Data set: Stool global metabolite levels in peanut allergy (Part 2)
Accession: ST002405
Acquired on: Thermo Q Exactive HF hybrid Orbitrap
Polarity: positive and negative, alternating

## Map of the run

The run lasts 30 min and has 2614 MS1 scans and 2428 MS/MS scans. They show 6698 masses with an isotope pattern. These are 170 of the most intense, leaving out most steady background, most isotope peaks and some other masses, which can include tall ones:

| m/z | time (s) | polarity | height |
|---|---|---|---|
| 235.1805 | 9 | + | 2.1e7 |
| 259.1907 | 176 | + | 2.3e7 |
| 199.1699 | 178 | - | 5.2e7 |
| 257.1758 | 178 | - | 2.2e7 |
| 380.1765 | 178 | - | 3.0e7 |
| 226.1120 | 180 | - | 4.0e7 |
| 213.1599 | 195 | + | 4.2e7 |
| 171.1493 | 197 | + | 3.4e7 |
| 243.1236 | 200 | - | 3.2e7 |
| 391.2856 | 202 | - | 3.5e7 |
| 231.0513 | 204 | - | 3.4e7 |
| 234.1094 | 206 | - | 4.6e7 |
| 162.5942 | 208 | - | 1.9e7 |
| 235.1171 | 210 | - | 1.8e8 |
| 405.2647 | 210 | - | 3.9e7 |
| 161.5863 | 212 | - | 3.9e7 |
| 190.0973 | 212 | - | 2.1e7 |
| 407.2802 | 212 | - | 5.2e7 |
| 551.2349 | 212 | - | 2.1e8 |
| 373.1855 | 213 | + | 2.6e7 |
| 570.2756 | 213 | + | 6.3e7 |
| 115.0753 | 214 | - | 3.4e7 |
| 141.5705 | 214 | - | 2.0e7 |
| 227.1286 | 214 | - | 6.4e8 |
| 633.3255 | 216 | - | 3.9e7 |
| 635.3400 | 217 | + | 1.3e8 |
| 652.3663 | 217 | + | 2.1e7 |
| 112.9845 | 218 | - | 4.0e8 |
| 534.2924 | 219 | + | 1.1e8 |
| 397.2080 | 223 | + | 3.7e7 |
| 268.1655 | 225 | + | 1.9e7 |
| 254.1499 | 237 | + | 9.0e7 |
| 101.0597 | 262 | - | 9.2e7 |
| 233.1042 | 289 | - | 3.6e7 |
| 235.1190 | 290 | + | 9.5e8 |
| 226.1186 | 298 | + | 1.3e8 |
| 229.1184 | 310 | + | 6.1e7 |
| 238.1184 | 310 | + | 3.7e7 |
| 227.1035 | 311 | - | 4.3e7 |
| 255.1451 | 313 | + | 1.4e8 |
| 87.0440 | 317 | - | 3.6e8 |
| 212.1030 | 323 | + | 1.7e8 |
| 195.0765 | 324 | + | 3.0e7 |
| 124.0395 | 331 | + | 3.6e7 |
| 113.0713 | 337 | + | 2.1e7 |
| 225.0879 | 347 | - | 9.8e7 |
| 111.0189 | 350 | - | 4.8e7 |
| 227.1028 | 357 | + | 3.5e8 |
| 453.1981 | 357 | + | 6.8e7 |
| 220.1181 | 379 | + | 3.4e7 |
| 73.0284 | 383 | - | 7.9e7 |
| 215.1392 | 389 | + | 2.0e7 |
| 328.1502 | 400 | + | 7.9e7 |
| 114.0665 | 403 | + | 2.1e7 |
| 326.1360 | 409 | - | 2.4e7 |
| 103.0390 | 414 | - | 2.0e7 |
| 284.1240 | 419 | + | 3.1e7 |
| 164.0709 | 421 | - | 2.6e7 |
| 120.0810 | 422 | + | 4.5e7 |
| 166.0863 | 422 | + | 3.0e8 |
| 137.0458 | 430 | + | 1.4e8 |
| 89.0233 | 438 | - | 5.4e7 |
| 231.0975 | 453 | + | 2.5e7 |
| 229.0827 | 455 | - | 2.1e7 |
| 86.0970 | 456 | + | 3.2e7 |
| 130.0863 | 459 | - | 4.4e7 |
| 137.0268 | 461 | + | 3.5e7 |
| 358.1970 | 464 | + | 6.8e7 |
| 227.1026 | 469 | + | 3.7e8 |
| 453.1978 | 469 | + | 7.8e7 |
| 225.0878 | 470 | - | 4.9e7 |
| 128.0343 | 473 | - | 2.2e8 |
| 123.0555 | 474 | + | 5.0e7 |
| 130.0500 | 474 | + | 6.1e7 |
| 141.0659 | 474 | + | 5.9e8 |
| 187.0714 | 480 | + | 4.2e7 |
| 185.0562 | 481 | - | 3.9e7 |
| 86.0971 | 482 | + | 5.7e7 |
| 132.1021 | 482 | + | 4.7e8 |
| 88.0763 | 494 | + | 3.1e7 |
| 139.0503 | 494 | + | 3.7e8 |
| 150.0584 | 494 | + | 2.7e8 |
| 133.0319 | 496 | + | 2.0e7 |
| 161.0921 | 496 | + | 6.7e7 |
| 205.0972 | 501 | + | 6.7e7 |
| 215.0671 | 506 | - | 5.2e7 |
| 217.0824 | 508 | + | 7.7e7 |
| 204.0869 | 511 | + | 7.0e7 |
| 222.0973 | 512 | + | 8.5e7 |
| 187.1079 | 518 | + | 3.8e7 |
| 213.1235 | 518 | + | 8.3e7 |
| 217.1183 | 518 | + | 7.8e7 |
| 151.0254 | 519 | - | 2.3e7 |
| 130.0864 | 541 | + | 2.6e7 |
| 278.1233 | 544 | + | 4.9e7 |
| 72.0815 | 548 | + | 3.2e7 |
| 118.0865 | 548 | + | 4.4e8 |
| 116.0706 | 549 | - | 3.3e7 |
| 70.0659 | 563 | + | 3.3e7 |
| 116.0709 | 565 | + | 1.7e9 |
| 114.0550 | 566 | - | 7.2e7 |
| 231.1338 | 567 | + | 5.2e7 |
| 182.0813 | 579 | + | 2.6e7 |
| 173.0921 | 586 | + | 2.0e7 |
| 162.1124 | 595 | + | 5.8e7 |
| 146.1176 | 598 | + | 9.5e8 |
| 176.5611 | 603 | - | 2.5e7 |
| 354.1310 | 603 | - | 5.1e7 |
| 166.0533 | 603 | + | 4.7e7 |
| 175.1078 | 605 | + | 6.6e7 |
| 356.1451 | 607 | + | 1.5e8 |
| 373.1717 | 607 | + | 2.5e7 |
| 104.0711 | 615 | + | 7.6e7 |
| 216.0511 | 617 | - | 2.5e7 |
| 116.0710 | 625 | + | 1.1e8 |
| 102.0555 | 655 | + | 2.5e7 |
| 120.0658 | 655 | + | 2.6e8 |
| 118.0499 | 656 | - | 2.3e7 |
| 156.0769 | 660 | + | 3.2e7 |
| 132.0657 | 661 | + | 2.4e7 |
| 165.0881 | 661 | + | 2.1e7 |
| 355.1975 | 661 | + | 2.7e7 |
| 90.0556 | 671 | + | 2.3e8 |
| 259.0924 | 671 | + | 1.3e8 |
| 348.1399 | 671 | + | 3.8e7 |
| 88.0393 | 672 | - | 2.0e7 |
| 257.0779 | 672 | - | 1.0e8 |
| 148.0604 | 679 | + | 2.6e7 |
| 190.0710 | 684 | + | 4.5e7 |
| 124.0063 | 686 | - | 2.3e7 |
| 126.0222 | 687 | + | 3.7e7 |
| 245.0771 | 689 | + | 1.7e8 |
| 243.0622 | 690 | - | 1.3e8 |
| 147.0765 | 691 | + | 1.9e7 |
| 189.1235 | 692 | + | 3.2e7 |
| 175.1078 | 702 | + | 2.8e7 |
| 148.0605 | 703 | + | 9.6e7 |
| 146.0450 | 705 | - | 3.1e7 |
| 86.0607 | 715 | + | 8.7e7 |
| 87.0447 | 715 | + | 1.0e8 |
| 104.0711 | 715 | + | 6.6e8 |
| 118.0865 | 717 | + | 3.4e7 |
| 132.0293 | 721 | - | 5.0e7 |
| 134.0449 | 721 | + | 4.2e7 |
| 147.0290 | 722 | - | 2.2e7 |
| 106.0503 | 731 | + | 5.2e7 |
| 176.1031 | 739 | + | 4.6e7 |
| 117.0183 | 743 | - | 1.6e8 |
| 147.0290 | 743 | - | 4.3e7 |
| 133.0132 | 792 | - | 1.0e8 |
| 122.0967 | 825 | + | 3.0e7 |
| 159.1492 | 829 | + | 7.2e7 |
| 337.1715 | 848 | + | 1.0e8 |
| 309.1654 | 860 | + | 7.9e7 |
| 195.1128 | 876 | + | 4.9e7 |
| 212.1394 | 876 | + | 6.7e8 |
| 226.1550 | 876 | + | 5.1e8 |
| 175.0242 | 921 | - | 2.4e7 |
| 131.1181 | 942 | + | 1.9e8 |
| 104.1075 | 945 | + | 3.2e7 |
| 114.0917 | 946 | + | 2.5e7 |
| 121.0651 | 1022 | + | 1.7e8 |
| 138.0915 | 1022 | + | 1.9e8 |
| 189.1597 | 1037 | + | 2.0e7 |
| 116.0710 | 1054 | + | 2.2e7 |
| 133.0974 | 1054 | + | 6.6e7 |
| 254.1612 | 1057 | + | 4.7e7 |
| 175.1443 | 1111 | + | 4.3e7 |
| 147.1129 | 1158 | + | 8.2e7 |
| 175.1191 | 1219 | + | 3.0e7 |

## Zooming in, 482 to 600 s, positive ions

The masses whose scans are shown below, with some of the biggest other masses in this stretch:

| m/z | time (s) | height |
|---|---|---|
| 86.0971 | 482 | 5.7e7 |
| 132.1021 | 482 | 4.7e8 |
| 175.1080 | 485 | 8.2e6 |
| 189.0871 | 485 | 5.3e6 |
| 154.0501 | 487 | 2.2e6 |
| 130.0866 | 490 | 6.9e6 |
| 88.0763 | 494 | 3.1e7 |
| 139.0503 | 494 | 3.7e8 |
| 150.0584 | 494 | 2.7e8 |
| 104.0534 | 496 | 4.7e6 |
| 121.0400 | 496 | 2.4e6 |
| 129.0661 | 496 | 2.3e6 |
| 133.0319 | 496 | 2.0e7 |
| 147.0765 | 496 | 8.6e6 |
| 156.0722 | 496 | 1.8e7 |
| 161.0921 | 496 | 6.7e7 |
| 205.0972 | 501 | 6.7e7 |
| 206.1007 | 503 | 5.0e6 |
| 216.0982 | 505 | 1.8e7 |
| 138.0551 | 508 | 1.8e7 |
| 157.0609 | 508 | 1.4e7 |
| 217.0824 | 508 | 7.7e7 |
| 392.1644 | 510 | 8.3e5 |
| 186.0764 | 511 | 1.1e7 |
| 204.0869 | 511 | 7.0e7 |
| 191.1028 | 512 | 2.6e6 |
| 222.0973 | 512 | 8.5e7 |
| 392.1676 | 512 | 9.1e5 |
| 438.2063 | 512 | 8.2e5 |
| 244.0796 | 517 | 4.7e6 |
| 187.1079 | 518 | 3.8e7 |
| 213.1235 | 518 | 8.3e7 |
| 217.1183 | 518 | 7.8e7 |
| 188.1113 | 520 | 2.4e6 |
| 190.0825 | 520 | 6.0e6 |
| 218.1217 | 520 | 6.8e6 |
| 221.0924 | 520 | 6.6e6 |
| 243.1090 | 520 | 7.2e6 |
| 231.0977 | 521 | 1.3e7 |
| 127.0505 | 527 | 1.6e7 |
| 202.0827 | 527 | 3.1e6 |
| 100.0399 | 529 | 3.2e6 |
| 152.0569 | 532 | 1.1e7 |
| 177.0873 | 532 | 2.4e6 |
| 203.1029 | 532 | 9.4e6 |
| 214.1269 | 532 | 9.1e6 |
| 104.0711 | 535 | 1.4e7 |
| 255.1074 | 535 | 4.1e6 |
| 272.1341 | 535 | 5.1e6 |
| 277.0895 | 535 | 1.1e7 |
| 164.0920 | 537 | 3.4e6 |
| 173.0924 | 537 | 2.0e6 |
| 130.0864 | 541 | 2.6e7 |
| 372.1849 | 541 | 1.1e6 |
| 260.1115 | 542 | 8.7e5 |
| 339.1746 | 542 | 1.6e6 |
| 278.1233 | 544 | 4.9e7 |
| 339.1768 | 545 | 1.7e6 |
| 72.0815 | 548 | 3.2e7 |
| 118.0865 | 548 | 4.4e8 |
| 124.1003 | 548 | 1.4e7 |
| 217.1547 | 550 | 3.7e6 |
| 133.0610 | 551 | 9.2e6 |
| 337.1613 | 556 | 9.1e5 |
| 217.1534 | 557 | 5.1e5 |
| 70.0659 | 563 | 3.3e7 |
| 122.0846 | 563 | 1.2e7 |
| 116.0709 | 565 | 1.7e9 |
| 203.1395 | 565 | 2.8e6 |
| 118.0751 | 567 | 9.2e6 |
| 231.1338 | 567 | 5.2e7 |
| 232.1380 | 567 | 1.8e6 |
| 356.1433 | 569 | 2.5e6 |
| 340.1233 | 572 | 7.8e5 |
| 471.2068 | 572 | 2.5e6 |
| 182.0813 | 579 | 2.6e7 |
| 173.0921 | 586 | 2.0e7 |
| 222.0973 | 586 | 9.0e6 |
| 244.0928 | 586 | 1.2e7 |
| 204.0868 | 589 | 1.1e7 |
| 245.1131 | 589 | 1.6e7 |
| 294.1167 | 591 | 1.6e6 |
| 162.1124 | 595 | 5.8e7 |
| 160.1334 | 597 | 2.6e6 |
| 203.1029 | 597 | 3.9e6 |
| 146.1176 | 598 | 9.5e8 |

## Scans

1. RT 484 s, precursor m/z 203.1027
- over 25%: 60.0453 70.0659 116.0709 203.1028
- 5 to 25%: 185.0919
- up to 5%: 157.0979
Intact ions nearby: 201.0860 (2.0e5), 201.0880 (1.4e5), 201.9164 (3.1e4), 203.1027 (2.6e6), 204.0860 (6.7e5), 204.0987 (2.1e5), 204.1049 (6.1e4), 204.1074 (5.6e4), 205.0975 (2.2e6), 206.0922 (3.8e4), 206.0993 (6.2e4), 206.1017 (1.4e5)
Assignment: [M+H]+ of C8H14N2O4; probably Ser-Pro, NC(CO)C(=O)N1CCCC1C(=O)O or a near isomer.
Fragment ions: 60.0453: C2H6NO+; 70.0659: C4H8N+; 116.0709: C5H10NO2+; 157.0979: C7H13N2O2+; 185.0919: C8H13N2O3+; 203.1028: precursor

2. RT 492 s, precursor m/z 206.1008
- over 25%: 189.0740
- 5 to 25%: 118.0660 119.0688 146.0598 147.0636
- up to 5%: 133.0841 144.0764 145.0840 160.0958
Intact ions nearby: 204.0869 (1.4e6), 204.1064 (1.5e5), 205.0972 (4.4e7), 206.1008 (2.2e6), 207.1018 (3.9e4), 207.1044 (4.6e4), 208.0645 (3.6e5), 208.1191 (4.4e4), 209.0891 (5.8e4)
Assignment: Ion formula C11H13N2O2+; adduct and structure open. What was isolated is the M+1 isotope of that ion.

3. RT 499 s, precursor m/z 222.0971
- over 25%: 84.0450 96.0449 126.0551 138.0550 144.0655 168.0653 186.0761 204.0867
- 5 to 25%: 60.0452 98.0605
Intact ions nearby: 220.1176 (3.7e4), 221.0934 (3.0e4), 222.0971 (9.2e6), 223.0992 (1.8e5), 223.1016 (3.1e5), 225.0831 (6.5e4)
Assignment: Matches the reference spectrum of N-acetylglucosamine. Formula C8H15NO6, ion [M+H]+, structure CC(=O)NC1C(O)OC(CO)C(O)C1O. Could also be N-Acetyl-D-Mannosamine (CC(=O)NC(C=O)C(O)C(O)C(O)CO).
Fragment ions: 60.0452: C2H6NO+; 84.0450: C4H6NO+; 96.0449: C5H6NO+; 98.0605: C5H8NO+; 126.0551: C6H8NO2+; 138.0550: C7H8NO2+; 144.0655: C6H10NO3+; 168.0653: C8H10NO3+; 186.0761: C8H12NO4+; 204.0867: C8H14NO5+

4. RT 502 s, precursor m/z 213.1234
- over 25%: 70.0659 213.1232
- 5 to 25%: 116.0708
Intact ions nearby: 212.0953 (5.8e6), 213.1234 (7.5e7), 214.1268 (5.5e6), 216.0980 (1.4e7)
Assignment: Tentatively Pro-Pro, O=C(O)C1CCCN1C(=O)C1CCCN1 or a related isomer (C10H16N2O3, [M+H]+).
Fragment ions: 70.0659: C4H8N+; 116.0708: C5H10NO2+; 213.1232: precursor

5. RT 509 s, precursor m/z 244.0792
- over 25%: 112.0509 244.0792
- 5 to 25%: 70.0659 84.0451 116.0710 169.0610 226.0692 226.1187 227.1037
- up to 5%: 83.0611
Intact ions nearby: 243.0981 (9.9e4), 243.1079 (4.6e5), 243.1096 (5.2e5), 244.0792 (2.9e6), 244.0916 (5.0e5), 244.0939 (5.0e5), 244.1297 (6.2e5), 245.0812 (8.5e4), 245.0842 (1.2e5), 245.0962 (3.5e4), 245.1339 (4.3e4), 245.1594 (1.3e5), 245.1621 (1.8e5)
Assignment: Comes out with scan 3, and together they fit one molecule, C8H15NO6, as [M+H]+ there and [M+Na]+ here. So this ion is probably C8H15NNaO6+.

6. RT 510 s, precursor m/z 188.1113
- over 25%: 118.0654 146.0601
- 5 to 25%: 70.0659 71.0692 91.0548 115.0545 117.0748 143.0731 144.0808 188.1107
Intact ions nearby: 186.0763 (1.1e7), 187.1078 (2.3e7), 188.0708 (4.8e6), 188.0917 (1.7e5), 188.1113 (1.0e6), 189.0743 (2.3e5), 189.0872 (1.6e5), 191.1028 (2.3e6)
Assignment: Ion formula C8H15N2O3+; adduct and structure open. What was isolated is the M+1 isotope of that ion. The spectrum may be mixed.

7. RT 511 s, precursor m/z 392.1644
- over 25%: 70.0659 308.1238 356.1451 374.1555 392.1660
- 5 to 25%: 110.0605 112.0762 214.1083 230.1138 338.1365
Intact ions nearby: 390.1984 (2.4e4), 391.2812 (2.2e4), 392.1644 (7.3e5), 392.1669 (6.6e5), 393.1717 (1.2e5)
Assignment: By mass alone: 112.0762 C6H10NO+, 110.0605 C6H8NO+, 70.0659 C4H8N+. Often a marker: 70.0659 (proline immonium); isomers are possible. No formula scored well. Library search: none.

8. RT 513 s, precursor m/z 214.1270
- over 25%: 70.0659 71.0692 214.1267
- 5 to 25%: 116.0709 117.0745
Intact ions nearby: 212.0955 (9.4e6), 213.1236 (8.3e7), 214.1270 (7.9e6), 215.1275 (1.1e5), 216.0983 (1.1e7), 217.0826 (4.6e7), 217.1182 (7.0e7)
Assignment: C10H17N2O3+; most likely C10H16N2O3 as [M+H]+. No structure assigned. What was isolated is the M+1 isotope of that ion.

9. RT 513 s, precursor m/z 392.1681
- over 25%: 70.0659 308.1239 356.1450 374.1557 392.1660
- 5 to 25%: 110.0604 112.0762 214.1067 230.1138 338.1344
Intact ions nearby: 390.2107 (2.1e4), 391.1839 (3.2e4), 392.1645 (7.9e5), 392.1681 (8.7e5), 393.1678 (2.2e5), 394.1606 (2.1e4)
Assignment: By mass alone: 112.0762 C6H10NO+, 110.0604 C6H8NO+, 70.0659 C4H8N+. Often a marker: 70.0659 (proline immonium); isomers are possible. Formula candidates: C15H26N3O9+ 0.20. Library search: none.

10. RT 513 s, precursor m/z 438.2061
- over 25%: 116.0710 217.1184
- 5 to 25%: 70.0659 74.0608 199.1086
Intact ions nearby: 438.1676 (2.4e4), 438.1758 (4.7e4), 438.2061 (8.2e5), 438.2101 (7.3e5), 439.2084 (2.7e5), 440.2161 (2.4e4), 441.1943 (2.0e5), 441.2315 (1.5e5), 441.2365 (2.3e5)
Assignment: By mass alone: 116.0710 C5H10NO2+, 74.0608 C3H8NO+, 70.0659 C4H8N+. Often a marker: 70.0659 (proline immonium); isomers are possible. Formula candidates: C21H32N3O5S+ 0.25. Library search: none.

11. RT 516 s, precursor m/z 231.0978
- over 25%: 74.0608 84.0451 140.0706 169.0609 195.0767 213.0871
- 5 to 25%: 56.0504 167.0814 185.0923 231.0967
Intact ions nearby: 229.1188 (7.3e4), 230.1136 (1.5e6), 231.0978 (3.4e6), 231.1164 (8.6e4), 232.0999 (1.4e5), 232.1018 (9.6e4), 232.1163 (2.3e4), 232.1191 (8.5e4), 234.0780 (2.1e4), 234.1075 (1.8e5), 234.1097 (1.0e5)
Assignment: C9H15N2O5+; most likely C9H14N2O5 as [M+H]+. No structure assigned.
Possible structures (probability): Glu-Thr, CC(O)C(NC(=O)C(N)CCC(=O)O)C(=O)O as [M+H-H2O]+, p=0.08; CC(O)C1NC(=O)C(CCC(=O)O)NC1=O as [M+H]+ (in silico), p=0.07; other, p=0.85
Fragment ions: 56.0504: C3H6N+; 74.0608: C3H8NO+; 84.0451: C4H6NO+; 140.0706: C7H10NO2+; 167.0814: C8H11N2O2+; 169.0609: C7H9N2O3+; 185.0923: C8H13N2O3+; 195.0767: C9H11N2O3+; 213.0871: C9H13N2O4+; 231.0967: precursor

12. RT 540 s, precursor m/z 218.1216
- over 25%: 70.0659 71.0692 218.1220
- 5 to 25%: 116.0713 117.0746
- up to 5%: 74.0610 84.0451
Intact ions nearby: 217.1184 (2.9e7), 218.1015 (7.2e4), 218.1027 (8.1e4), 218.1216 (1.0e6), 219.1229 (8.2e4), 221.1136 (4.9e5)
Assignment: C9H17N2O4+; most likely C9H16N2O4 as [M+H]+. No structure assigned. What was isolated is the M+1 isotope of that ion.

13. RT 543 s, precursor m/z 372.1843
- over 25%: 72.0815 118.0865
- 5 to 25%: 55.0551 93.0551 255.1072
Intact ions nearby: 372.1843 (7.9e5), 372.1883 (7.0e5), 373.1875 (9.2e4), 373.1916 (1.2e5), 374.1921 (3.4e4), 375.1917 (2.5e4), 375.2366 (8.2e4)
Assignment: Formula candidates: C18H30NO5S+ 0.77. Assuming C18H30NO5S+: fragment formulas: 118.0865 C5H12NO2+, 93.0551 C3H9O3+, 72.0815 C4H10N+, 55.0551 C4H7+. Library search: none.

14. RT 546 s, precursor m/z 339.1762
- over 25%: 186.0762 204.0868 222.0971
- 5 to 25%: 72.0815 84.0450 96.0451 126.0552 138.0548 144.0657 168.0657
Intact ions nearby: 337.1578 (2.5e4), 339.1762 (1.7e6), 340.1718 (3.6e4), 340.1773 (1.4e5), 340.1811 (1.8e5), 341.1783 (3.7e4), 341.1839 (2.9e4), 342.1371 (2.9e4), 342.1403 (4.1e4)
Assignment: Formula candidates: C13H27N2O8+ 0.78. The first would be C13H26N2O8 as [M+H]+. Assuming C13H27N2O8+: peaks explained: 222.0971 C8H16NO6+, 204.0868 C8H14NO5+, 186.0762 C8H12NO4+, 168.0657 C8H10NO3+, 144.0657 C6H10NO3+, 138.0548 C7H8NO2+, 126.0552 C6H8NO2+, 96.0451 C5H6NO+, 84.0450 C4H6NO+, 72.0815 C4H10N+. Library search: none.

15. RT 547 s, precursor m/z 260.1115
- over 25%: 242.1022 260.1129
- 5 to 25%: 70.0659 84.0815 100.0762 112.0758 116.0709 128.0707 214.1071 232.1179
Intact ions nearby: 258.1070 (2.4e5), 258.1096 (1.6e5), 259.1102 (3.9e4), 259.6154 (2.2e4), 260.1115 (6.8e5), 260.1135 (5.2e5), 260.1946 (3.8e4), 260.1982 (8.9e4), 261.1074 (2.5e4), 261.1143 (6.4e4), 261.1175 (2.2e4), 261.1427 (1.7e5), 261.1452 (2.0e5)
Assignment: Ion formula C11H18NO6+; adduct and structure open.
Possible structures for C11H19NO7 [M+H-H2O]+ (probability): O=C(CN1CCCC1C(=O)O)C(O)C(O)C(O)CO, p=0.34; N-(1-Deoxy-1-fructosyl)proline, O=C(O)C1CCCN1CC1(O)OC(CO)C(O)C1O, p=0.08; other, p=0.58
Fragment ions: 70.0659: C4H8N+; 84.0815: C5H10N+; 100.0762: C5H10NO+; 112.0758: C6H10NO+; 116.0709: C5H10NO2+; 128.0707: C6H10NO2+; 214.1071: C10H16NO4+; 232.1179: C10H18NO5+; 242.1022: C11H16NO5+; 260.1129: precursor

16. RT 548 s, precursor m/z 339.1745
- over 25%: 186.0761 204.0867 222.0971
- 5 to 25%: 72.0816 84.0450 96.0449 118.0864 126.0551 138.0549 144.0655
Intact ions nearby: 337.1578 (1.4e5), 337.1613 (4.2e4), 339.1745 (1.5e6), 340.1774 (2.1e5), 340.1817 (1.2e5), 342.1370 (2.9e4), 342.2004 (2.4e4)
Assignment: By mass alone: 144.0655 C6H10NO3+, 126.0551 C6H8NO2+, 118.0864 C5H12NO2+, 96.0449 C5H6NO+, 84.0450 C4H6NO+, 72.0816 C4H10N+. No formula scored well. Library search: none.

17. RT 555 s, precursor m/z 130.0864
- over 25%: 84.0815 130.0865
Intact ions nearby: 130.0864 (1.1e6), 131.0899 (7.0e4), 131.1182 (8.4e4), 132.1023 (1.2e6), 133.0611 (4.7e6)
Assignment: Ion formula C6H12NO2+; adduct and structure open. Possibly formed in the source.
Fragment ions: 84.0815: C5H10N+; 130.0865: precursor

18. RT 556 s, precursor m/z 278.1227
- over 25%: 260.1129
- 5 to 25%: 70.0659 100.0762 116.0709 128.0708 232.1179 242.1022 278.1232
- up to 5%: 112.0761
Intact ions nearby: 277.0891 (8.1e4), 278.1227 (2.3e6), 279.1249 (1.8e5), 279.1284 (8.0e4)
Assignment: C11H20NO7+; most likely C11H19NO7 as [M+H]+. No structure assigned.
Possible structures for C11H19NO7 [M+H]+ (probability): N-(1-Deoxy-1-fructosyl)proline, O=C(O)C1CCCN1CC1(O)OC(CO)C(O)C1O, p=0.27; O=C(O)C1CCCN1CC1(O)OCC(O)C(O)C1O, p=0.16; O=C(OCC1OC(O)C(O)C(O)C1O)C1CCCN1, p=0.04; O=CC(O)C(O)C(O)C(O)CN1CCCC1C(=O)O (in silico), p=0.04; other, p=0.49
Fragment ions: 70.0659: C4H8N+; 100.0762: C5H10NO+; 112.0761: C6H10NO+; 116.0709: C5H10NO2+; 128.0708: C6H10NO2+; 232.1179: C10H18NO5+; 242.1022: C11H16NO5+; 260.1129: C11H18NO6+; 278.1232: precursor

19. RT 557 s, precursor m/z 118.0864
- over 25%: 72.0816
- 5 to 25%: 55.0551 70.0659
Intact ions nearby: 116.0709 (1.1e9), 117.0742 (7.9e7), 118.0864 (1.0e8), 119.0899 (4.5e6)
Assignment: Ion formula C5H12NO2+; adduct and structure open.
Fragment ions: 55.0551: C4H7+; 70.0659: C4H8N+; 72.0816: C4H10N+

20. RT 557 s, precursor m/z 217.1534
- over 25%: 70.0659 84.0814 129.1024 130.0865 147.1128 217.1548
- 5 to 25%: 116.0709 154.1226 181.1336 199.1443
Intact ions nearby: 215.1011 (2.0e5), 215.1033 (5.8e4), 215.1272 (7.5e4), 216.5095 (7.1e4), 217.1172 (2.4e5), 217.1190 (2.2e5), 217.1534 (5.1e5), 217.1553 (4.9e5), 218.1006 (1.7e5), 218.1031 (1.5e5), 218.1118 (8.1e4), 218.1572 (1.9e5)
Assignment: By mass alone: 147.1128 C6H15N2O2+, 130.0865 C6H12NO2+, 129.1024 C6H13N2O+, 116.0709 C5H10NO2+, 84.0814 C5H10N+. Often a marker: 84.0814 (lysine or pipecolate immonium); isomers are possible. No formula scored well. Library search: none. The spectrum may be mixed.

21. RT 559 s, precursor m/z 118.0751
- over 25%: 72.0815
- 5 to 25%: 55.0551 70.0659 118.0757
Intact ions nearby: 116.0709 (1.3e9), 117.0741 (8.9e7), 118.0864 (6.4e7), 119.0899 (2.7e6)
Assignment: By mass alone: 72.0815 C4H10N+, 70.0659 C4H8N+. Often a marker: 70.0659 (proline immonium); isomers are possible. No formula scored well. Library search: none. The spectrum may be mixed.

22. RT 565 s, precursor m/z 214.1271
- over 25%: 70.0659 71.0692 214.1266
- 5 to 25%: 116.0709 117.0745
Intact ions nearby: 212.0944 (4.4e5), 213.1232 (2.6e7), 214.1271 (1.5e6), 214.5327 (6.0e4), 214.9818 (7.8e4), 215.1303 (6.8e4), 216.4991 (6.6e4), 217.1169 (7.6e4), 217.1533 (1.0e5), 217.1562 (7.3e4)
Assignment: By mass alone: 70.0659 C4H8N+. Often a marker: 70.0659 (proline immonium); isomers are possible. No formula scored well. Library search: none.

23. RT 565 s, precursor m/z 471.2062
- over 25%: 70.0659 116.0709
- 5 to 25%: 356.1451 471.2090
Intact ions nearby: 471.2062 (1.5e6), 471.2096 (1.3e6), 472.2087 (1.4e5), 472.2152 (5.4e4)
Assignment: By mass alone: 116.0709 C5H10NO2+, 70.0659 C4H8N+. Often a marker: 70.0659 (proline immonium); isomers are possible. Formula candidates: C32H27N2O2+ 0.17. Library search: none.

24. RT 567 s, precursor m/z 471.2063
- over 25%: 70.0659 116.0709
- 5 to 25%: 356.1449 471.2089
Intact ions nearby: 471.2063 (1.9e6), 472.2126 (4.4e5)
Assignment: By mass alone: 116.0709 C5H10NO2+, 70.0659 C4H8N+. Often a marker: 70.0659 (proline immonium); isomers are possible. Formula candidates: C18H32N4NaO9+ 0.13; C32H27N2O2+ 0.12. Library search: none.

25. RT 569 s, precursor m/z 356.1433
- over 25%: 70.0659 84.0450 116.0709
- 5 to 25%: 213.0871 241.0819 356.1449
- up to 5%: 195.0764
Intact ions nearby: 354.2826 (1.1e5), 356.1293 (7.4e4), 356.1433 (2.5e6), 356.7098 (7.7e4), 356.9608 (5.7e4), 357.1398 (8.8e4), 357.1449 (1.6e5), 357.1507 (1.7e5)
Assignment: C15H22N3O7+; most likely C15H21N3O7 as [M+H]+. No structure assigned.
Possible structures (probability): Glu-Glu-Pro, NC(CCC(=O)O)C(=O)NC(CCC(=O)O)C(=O)N1CCCC1C(=O)O as [M+H-H2O]+, p=0.18; O=C(O)CCC(NC(=O)C1CCC(=O)N1)C(=O)N1CCCC1C(=O)O as [M+H]+ (in silico), p=0.13; other, p=0.69
Fragment ions: 70.0659: C4H8N+; 84.0450: C4H6NO+; 116.0709: C5H10NO2+; 195.0764: C9H11N2O3+; 213.0871: C9H13N2O4+; 241.0819: C10H13N2O5+; 356.1449: precursor

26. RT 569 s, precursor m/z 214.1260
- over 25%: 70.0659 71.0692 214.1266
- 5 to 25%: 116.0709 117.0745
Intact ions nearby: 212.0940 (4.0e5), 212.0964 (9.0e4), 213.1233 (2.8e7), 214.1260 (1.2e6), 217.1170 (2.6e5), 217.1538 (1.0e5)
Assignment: By mass alone: 70.0659 C4H8N+. Often a marker: 70.0659 (proline immonium); isomers are possible. No formula scored well. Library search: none.

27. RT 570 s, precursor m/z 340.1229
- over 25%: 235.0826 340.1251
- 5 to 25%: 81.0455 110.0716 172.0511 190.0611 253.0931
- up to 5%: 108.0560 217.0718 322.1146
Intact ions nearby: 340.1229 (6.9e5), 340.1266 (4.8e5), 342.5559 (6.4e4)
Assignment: By mass alone: 110.0716 C5H8N3+, 108.0560 C5H6N3+, 81.0455 C4H5N2+. Often a marker: 110.0716 (histidine immonium); isomers are possible. No formula scored well. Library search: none.

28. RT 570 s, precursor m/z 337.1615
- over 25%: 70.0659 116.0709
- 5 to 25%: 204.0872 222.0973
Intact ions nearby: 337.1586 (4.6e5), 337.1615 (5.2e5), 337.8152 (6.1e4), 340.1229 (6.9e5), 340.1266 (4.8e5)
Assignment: Best ion formula, uncertain: C13H25N2O8+.
Possible structures for C13H24N2O8 [M+H]+ (probability): CC(=O)NC1C(O)OC(CO)C(O)C1OC(C)CNCC(=O)O, p=0.43; other, p=0.57
Fragment ions: 70.0659: C4H8N+; 116.0709: C5H10NO2+; 204.0872: C8H14NO5+; 222.0973: C8H16NO6+

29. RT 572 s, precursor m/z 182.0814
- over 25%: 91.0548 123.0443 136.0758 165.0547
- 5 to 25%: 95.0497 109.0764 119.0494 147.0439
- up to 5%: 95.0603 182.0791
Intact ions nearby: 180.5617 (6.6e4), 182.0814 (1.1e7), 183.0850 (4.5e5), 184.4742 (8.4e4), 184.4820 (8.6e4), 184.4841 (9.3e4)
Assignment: Neutral formula C9H11NO3 ([M+H]+); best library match Tyrosine, SMILES NC(Cc1ccc(O)cc1)C(=O)O.
Fragment ions: 91.0548: C7H7+; 95.0497: C6H7O+; 119.0494: C8H7O+; 123.0443: C7H7O2+; 136.0758: C8H10NO+; 147.0439: C9H7O2+; 165.0547: C9H9O3+

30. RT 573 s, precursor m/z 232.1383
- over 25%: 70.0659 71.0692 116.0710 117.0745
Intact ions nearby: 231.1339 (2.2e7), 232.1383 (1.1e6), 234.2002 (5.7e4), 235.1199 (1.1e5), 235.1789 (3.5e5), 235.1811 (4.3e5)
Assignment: Ion formula C10H19N2O4+; adduct and structure open. What was isolated is the M+1 isotope of that ion.

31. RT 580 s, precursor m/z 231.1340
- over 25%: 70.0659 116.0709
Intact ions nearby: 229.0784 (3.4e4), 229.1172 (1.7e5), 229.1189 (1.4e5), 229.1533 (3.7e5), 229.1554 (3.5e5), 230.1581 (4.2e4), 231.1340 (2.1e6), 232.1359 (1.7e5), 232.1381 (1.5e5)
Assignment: Ion formula C10H19N2O4+; adduct and structure open.
Fragment ions: 70.0659: C4H8N+; 116.0709: C5H10NO2+

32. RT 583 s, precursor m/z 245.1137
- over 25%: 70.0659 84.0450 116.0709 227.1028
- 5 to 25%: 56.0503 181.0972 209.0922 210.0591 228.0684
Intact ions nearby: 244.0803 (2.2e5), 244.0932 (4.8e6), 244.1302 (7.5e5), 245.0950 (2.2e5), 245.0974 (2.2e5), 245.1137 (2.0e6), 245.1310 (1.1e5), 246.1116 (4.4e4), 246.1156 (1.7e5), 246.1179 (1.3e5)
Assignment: C10H17N2O5+; most likely C10H16N2O5 as [M+H]+. No structure assigned.
Possible structures for C10H16N2O5 [M+H]+ (probability): Glu-Pro, NC(CCC(=O)O)C(=O)N1CCCC1C(=O)O, p=0.40; other, p=0.60
Fragment ions: 56.0503: C3H6N+; 70.0659: C4H8N+; 84.0450: C4H6NO+; 116.0709: C5H10NO2+; 181.0972: C9H13N2O2+; 209.0922: C10H13N2O3+; 227.1028: C10H15N2O4+

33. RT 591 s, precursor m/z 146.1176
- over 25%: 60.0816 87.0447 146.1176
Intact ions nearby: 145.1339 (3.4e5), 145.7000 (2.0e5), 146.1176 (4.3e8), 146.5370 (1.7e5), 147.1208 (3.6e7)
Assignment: Ion formula C7H16NO2+; adduct and structure open.
Possible structures for C7H16NO2 [M]+ (probability): Deoxycarnitine, C[N+](C)(C)CCCC(=O)O, p=0.45; Acetylcholine, CC(=O)OCC[N+](C)(C)C, p=0.16; other, p=0.39
Fragment ions: 60.0816: C3H10N+; 87.0447: C4H7O2+; 146.1176: precursor

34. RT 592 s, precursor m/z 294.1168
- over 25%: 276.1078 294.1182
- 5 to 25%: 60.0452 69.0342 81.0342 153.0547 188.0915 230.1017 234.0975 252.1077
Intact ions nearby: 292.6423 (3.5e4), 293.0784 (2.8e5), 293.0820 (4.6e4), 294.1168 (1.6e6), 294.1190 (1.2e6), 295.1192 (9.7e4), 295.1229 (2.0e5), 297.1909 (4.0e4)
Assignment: Best ion formula, uncertain: C11H20NO8+.
Fragment ions: 60.0452: C2H6NO+; 69.0342: C4H5O+; 81.0342: C5H5O+; 153.0547: C8H9O3+; 188.0915: C8H14NO4+; 230.1017: C10H16NO5+; 234.0975: C9H16NO6+; 252.1077: C9H18NO7+; 276.1078: C11H18NO7+; 294.1182: precursor

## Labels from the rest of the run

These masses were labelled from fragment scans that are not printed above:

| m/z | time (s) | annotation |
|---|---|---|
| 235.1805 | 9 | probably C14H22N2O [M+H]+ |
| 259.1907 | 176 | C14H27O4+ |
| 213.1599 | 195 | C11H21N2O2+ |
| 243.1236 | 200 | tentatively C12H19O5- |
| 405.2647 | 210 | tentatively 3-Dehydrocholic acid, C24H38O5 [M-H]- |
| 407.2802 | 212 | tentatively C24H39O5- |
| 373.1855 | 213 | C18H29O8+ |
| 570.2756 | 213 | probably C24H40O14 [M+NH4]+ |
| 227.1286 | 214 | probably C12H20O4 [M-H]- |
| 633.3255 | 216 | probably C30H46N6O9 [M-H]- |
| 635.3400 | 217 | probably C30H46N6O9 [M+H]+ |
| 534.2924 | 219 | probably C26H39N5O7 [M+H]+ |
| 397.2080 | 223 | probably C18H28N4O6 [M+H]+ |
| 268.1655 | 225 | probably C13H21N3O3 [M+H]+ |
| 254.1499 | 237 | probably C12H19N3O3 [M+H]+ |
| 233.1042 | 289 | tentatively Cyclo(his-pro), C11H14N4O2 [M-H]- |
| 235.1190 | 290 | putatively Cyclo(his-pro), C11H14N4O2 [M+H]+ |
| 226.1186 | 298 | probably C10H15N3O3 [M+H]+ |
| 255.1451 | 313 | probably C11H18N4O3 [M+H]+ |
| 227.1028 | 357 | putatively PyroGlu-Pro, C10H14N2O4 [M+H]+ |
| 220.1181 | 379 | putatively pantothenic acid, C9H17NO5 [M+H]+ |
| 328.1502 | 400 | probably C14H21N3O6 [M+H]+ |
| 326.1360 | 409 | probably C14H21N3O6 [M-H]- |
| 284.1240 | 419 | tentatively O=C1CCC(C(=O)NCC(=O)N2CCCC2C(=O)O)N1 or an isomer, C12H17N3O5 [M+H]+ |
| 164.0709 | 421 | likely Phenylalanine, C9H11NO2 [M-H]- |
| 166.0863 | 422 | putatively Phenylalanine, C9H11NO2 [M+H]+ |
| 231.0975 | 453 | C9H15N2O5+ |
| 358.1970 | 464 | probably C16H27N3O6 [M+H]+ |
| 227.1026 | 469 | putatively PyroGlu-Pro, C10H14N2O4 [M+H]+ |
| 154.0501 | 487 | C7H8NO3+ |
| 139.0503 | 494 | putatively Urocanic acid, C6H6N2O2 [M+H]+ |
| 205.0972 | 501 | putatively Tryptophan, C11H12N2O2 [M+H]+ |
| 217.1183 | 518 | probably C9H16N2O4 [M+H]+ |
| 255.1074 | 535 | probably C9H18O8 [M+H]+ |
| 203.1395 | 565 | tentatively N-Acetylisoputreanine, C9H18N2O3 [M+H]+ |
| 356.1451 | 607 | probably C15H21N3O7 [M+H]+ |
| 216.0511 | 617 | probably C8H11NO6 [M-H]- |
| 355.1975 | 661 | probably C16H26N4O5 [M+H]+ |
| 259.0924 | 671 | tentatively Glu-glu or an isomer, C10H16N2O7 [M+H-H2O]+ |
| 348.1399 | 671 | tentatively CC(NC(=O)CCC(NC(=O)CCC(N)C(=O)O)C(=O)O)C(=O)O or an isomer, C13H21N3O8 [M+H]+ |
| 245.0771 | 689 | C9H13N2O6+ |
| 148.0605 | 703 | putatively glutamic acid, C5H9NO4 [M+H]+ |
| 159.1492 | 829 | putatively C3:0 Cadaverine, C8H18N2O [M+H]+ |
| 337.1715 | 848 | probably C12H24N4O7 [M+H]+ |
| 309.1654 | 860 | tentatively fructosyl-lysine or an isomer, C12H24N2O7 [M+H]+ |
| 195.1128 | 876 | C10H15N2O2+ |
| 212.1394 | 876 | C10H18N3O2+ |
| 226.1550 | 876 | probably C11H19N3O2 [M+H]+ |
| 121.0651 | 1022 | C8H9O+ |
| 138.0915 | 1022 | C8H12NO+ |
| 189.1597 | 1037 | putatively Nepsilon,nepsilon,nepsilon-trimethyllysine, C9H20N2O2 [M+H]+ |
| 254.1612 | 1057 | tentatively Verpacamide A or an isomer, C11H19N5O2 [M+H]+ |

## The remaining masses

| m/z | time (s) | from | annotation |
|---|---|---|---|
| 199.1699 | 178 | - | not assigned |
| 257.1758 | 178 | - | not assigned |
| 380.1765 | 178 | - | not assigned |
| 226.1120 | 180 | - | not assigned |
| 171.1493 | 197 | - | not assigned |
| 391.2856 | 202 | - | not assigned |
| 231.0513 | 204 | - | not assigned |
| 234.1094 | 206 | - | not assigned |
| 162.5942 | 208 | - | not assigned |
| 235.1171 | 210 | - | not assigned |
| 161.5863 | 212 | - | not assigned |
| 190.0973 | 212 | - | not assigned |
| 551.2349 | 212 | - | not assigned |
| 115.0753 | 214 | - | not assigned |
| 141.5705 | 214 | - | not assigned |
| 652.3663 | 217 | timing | probably [M+NH4]+ of the molecule that gives 635.3400 (C30H46N6O9) |
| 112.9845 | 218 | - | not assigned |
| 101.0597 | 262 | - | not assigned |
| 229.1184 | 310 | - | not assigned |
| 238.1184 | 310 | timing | probably [M+H-NH3]+ of the molecule that gives 255.1451 (C11H18N4O3) |
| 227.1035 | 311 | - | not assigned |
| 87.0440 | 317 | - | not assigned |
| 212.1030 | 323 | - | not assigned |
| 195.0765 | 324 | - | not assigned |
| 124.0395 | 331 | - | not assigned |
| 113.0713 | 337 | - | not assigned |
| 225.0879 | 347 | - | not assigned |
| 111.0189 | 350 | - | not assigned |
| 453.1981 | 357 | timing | probably [2M+H]+ of the molecule that gives 227.1028 (putatively PyroGlu-Pro) |
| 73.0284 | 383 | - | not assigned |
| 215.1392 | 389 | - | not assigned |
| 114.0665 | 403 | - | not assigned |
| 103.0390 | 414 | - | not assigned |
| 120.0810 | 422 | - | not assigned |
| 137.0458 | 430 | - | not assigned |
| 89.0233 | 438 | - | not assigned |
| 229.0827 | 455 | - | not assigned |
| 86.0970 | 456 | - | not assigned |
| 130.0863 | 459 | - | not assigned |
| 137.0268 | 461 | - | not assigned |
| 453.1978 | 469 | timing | probably [2M+H]+ of the molecule that gives 227.1026 (putatively PyroGlu-Pro) |
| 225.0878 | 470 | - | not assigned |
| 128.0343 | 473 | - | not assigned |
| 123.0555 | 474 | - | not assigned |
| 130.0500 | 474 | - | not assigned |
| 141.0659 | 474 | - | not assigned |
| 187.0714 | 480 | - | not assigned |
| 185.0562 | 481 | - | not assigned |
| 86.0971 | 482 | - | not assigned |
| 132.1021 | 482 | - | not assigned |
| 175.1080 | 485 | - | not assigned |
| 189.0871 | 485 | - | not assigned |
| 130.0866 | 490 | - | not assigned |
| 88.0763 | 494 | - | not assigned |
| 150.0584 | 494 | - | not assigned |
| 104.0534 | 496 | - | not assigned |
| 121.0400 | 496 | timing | probably [M+H-H2O]+ of the molecule that gives 139.0503 (putatively Urocanic acid) |
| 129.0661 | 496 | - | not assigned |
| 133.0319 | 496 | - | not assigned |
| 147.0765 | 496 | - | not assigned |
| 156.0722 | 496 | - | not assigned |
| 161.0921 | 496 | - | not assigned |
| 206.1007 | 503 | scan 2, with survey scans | probably an isotope peak of 205.0972 |
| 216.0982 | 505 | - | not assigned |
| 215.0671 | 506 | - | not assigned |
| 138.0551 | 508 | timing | probably an in-source fragment of the molecule that gives 222.0973 (putatively N-acetylglucosamine or an isomer) |
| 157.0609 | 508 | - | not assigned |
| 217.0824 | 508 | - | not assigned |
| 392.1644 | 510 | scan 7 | not assigned |
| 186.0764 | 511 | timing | probably [M+H-2H2O]+ of the molecule that gives 222.0973 (putatively N-acetylglucosamine or an isomer) |
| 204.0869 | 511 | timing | probably [M+H-H2O]+ of the molecule that gives 222.0973 (putatively N-acetylglucosamine or an isomer) |
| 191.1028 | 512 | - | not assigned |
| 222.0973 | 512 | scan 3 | putatively N-acetylglucosamine or an isomer, C8H15NO6 [M+H]+ |
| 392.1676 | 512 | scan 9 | not assigned |
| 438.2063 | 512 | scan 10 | not assigned |
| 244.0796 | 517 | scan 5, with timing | probably [M+Na]+ of the molecule that gives 222.0973 (putatively N-acetylglucosamine or an isomer) |
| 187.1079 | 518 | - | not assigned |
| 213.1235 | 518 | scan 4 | tentatively Pro-Pro or an isomer, C10H16N2O3 [M+H]+ |
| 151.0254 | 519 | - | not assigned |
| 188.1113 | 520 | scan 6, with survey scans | probably an isotope peak of 187.1079 |
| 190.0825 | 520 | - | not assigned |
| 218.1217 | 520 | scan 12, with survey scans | probably an isotope peak of 217.1183 |
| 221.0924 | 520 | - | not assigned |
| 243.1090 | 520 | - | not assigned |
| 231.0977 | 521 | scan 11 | probably C9H14N2O5 [M+H]+ |
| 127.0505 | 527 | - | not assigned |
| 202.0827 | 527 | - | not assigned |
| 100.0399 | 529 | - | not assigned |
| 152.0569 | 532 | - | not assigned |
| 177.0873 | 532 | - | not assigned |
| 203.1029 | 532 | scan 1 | likely Ser-Pro or an isomer, C8H14N2O4 [M+H]+ |
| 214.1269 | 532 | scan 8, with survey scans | probably an isotope peak of 213.1235 |
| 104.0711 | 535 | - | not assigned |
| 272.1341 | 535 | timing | probably [M+NH4]+ of the molecule that gives 255.1074 (C9H18O8) |
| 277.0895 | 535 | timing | probably [M+Na]+ of the molecule that gives 255.1074 (C9H18O8) |
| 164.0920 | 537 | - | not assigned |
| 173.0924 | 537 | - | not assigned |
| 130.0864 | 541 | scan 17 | C6H12NO2+ |
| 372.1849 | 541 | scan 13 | not assigned |
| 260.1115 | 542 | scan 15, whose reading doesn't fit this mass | not assigned |
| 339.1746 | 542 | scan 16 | not assigned |
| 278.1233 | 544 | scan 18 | probably C11H19NO7 [M+H]+ |
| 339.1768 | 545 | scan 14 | not assigned |
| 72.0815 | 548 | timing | probably an in-source fragment of the molecule that gives 118.0865 (C5H12NO2+) |
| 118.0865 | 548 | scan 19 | C5H12NO2+ |
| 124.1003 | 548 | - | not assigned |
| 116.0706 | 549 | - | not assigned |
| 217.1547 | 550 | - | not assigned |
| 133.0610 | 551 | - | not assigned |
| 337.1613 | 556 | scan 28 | tentatively C13H25N2O8+ |
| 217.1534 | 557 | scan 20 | not assigned |
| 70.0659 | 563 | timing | probably an in-source fragment of the molecule that gives 231.1338 (C10H19N2O4+) |
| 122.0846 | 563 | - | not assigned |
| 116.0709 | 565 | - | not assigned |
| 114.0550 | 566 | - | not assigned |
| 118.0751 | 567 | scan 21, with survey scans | probably an isotope peak of 116.0709 |
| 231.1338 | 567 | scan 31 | C10H19N2O4+ |
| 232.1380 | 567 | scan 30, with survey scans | probably an isotope peak of 231.1338 |
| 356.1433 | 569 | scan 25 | probably C15H21N3O7 [M+H]+ |
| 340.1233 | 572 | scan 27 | not assigned |
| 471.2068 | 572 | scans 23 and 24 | not assigned |
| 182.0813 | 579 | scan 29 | putatively Tyrosine, C9H11NO3 [M+H]+ |
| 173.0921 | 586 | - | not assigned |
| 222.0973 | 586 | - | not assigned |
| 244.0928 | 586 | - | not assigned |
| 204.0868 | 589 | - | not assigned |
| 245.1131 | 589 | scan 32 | probably C10H16N2O5 [M+H]+ |
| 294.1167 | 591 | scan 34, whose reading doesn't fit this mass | not assigned |
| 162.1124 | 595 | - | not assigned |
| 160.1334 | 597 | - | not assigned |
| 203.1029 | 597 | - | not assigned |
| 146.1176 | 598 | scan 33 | C7H16NO2+ |
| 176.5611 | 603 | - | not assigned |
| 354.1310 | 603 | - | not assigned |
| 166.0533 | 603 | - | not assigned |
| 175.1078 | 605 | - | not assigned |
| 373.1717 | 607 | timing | probably [M+NH4]+ of the molecule that gives 356.1451 (C15H21N3O7) |
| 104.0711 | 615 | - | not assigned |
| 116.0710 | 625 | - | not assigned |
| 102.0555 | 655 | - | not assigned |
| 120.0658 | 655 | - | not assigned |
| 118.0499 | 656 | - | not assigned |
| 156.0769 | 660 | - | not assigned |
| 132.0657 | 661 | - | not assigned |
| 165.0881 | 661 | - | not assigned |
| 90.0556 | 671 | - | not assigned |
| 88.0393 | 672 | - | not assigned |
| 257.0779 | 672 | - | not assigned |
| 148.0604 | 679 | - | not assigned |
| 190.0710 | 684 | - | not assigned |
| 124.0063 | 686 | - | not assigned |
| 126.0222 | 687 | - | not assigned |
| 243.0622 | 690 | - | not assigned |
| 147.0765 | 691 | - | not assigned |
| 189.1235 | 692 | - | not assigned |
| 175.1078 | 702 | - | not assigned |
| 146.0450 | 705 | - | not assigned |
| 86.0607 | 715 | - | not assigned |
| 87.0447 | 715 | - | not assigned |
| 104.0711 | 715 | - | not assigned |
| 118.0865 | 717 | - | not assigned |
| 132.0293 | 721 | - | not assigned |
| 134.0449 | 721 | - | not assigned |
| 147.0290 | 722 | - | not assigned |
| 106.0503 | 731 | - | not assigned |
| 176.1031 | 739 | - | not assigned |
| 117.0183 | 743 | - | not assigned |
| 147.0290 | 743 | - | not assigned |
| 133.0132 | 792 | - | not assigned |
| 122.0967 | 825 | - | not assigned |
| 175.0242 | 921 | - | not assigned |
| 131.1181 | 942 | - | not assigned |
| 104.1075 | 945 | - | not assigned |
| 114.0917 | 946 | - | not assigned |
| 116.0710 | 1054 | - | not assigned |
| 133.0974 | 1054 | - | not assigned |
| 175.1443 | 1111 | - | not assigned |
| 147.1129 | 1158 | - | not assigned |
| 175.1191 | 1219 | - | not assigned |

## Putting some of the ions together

- At 217 s, 2 masses probably come from one molecule, C30H46N6O9: 635.3400 [M+H]+ and 652.3663 [M+NH4]+.
- At 313 s, 2 masses probably come from one molecule, C11H18N4O3: 255.1451 [M+H]+ and 238.1184 [M+H-NH3]+.
- At 357 s, 2 masses probably come from one molecule, putatively PyroGlu-Pro (C10H14N2O4): 227.1028 [M+H]+ and 453.1981 [2M+H]+.
- At 469 s, 2 masses probably come from one molecule, putatively PyroGlu-Pro (C10H14N2O4): 227.1026 [M+H]+ and 453.1978 [2M+H]+.
- At 494 s, 2 masses probably come from one molecule, putatively Urocanic acid (C6H6N2O2): 139.0503 [M+H]+ and 121.0400 [M+H-H2O]+.
- At 512 s, 5 masses probably come from one molecule, putatively N-acetylglucosamine or an isomer (C8H15NO6): 222.0973 [M+H]+, 244.0796 [M+Na]+, 204.0869 [M+H-H2O]+, 186.0764 [M+H-2H2O]+ and 138.0551 fragment.
- At 535 s, 3 masses probably come from one molecule, C9H18O8: 255.1074 [M+H]+, 277.0895 [M+Na]+ and 272.1341 [M+NH4]+.
- At 607 s, 2 masses probably come from one molecule, C15H21N3O7: 356.1451 [M+H]+ and 373.1717 [M+NH4]+.